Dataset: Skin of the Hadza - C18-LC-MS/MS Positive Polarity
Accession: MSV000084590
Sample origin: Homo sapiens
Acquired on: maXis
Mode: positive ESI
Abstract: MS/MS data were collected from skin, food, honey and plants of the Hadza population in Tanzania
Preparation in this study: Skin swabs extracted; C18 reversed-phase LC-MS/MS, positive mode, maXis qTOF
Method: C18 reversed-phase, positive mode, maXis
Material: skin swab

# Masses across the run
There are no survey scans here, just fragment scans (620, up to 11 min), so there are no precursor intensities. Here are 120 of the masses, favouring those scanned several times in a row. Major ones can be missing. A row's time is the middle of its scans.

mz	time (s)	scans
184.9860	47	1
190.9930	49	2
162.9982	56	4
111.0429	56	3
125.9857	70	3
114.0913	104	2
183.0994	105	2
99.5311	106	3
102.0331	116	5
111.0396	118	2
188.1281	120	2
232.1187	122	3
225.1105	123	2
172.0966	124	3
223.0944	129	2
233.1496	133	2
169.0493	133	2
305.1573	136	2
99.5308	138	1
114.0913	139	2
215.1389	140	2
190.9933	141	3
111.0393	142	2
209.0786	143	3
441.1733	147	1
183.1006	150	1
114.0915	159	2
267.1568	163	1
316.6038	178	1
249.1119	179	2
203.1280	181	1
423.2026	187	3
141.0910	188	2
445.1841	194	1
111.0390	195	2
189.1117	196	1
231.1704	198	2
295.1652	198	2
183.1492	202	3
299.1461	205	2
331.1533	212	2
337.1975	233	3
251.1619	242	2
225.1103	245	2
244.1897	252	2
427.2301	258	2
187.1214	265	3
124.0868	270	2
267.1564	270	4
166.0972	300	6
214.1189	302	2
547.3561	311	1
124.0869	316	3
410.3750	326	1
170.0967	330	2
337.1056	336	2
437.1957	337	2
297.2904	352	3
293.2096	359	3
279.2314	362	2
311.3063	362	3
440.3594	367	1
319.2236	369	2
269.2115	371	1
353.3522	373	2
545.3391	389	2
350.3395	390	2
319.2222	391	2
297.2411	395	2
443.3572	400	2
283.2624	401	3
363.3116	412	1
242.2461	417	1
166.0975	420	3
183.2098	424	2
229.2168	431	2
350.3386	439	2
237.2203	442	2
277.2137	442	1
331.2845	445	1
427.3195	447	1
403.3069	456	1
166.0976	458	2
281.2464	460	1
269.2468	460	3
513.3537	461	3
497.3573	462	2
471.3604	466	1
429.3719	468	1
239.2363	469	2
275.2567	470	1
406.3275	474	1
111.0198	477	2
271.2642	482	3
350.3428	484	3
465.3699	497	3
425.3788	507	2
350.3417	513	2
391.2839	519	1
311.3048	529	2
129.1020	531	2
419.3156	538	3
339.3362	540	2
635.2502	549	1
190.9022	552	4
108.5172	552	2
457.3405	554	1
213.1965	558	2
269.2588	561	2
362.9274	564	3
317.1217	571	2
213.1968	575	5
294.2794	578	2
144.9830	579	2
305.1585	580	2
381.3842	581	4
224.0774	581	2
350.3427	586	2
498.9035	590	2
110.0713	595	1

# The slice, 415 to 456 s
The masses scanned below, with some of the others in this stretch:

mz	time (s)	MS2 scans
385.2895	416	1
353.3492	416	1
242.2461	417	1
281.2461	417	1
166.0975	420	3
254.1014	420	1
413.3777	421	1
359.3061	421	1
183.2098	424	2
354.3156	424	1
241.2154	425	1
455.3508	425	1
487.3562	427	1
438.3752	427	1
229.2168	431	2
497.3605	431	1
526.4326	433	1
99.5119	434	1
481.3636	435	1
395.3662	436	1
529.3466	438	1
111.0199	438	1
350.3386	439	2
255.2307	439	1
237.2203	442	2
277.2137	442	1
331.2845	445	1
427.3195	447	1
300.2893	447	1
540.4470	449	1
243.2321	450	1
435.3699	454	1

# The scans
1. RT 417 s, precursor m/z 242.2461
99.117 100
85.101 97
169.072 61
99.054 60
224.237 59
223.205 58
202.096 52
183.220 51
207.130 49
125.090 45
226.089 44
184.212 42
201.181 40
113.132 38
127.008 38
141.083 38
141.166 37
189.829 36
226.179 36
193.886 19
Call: Precursor loses H2O to 224.237. Low-mass fragments fit 113.132 C8H17+, 99.117 C7H15+, 85.101 C6H13+.

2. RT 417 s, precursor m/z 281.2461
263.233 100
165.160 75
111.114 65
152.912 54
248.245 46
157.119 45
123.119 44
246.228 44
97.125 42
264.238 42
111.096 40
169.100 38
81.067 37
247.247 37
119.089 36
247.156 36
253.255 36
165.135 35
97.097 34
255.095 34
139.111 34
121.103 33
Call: The ion is C18H33O2+. This scan alone may not settle the call. Much of the strong signal is not assigned to this ion.

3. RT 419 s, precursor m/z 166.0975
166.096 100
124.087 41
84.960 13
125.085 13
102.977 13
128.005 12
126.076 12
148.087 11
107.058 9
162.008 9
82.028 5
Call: Precursor loses H2O to 148.087, C2H2O to 124.087.

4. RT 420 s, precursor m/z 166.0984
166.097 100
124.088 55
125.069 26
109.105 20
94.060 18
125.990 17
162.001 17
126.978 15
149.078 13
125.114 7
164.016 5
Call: The ion is C8H12N3O+. This scan alone may not settle the call.

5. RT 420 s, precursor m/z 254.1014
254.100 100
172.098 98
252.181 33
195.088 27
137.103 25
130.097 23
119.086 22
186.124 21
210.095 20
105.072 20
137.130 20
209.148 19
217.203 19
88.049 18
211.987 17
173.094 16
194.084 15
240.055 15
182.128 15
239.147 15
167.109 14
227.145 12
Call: Low-mass fragments fit 119.086 C9H11+.

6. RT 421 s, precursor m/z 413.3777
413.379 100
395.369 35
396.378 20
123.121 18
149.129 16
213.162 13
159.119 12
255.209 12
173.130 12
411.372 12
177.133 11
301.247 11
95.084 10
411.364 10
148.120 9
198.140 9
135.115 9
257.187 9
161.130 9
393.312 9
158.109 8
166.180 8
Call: The ion is C29H49O+.

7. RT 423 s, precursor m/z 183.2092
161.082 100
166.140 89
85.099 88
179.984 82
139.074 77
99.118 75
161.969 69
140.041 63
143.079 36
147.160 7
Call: Unassigned.

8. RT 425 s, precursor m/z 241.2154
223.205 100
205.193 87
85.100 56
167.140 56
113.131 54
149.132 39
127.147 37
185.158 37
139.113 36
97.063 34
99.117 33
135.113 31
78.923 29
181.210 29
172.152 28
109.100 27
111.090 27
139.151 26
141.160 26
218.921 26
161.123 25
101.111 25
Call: Tentative composition C15H29O2+. Much of the strong signal is not assigned to this ion.

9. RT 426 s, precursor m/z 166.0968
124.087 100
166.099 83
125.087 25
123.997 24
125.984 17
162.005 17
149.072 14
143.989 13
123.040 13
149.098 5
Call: Tentative composition C8H12N3O+. This scan alone may not settle the call. Estimated probability 0.66.
Peak assignments:
166.099: precursor
149.072: C8H9N2O+ (NH3 lost)
124.087: C6H10N3+ (C2H2O lost)
Candidates for C8H11N3O [M+H]+, with the chance of each:
N-(4,6-dimethylpyrimidin-2-yl)acetamide, CC(=O)Nc1nc(C)cc(C)n1, p=23%
none of these, p=77%

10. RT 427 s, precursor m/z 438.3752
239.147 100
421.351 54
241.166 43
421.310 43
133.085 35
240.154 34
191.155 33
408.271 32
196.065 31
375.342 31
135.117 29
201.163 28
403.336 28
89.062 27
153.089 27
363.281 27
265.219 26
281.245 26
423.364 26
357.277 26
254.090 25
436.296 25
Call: Precursor loses NH3 to 421.351, H2O + NH3 to 403.336.

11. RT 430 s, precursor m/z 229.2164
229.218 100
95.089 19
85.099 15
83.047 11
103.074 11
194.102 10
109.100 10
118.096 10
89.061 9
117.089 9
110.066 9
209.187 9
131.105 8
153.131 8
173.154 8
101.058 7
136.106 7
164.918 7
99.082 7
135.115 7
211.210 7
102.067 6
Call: Tentative composition C14H29O2+.

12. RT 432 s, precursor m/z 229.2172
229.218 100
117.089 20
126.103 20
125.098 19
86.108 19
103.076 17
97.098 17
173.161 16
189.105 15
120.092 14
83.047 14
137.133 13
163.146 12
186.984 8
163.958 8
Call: Tentative composition C14H29O2+. This scan alone may not settle the call.

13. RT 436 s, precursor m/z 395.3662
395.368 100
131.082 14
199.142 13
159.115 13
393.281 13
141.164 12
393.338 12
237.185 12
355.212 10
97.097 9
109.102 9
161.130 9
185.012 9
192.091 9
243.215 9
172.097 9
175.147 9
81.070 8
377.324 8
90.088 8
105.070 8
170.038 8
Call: Tentative composition C29H47+. This scan alone may not settle the call.

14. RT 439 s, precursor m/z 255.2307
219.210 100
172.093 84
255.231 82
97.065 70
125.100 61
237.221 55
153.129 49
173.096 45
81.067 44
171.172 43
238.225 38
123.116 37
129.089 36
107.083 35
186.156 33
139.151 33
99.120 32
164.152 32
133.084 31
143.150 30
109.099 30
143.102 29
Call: Tentative composition C16H31O2+. Much of the strong signal is not assigned to this ion.

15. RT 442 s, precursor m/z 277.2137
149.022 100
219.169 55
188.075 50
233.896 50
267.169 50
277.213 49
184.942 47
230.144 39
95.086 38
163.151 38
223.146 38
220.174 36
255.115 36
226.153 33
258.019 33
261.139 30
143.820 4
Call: The ion is C16H30NaO2+. Another ion of the same compound would help confirm this. Much of the strong signal is not assigned to this ion.

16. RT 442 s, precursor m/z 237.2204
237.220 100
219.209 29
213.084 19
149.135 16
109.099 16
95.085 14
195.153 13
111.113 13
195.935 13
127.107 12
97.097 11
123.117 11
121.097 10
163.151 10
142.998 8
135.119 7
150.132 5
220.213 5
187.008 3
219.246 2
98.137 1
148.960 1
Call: Precursor loses H2O to 219.209. Low-mass fragments fit 123.117 C9H15+.

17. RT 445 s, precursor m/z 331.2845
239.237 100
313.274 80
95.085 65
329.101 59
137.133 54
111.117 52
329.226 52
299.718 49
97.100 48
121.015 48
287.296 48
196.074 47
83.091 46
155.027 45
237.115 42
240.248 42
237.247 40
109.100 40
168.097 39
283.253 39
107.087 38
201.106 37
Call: The ion is C19H39O4+. Much of the strong signal is not assigned to this ion.

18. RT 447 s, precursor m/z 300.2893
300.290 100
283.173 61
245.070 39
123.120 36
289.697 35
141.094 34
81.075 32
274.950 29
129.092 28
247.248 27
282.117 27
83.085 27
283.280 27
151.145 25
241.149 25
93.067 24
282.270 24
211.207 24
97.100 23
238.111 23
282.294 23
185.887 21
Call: Tentative composition C18H38NO2+. Much of the strong signal is not assigned to this ion.

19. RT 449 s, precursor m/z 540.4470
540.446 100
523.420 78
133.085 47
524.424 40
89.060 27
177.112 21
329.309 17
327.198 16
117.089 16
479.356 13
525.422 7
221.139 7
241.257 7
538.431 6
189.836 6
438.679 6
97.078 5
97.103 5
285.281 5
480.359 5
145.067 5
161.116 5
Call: Precursor loses NH3 to 523.420. Low-mass fragments fit 97.103 C7H13+, 89.060 C4H9O2+. Possible markers: 89.060 (polyethylene glycol unit).

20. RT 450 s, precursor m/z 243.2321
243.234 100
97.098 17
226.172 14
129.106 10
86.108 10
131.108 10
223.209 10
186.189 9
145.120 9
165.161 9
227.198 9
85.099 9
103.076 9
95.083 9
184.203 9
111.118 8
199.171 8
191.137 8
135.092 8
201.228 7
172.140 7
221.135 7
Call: Tentative composition C15H31O2+.

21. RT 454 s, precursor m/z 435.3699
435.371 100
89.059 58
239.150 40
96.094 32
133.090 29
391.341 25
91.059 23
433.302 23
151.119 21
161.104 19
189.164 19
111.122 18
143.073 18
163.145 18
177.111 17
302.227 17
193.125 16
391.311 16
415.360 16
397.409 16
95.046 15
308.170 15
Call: Tentative composition C24H51O6+. This spectrum alone may not be enough to confirm it. Much of the strong signal is not assigned to this ion.

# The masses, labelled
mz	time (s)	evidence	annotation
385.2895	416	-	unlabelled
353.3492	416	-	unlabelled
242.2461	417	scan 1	unlabelled
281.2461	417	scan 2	probably C18H33O2+ (the spectrum may be mixed)
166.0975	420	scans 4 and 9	probably C8H12N3O+
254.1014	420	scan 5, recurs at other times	unlabelled (perhaps background, or a peak's tail)
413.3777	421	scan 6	probably C29H49O+
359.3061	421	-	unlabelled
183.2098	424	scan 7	unlabelled
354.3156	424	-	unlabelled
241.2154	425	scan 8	tentatively C15H29O2+ (the spectrum may be mixed)
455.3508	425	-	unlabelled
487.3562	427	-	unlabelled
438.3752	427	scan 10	unlabelled
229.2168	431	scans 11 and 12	tentatively C14H29O2+
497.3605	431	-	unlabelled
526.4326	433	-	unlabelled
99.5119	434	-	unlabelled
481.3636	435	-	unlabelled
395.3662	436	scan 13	tentatively C29H47+
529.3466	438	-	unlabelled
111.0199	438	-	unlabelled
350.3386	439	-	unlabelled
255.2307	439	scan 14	tentatively C16H31O2+ (the spectrum may be mixed)
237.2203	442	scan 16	unlabelled
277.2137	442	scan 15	probably C16H30NaO2+ (the spectrum may be mixed)
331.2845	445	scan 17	probably C19H39O4+ (the spectrum may be mixed)
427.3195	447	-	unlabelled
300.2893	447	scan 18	tentatively C18H38NO2+ (the spectrum may be mixed)
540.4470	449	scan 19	unlabelled
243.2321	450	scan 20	tentatively C15H31O2+
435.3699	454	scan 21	tentatively C24H51O6+ (the spectrum may be mixed)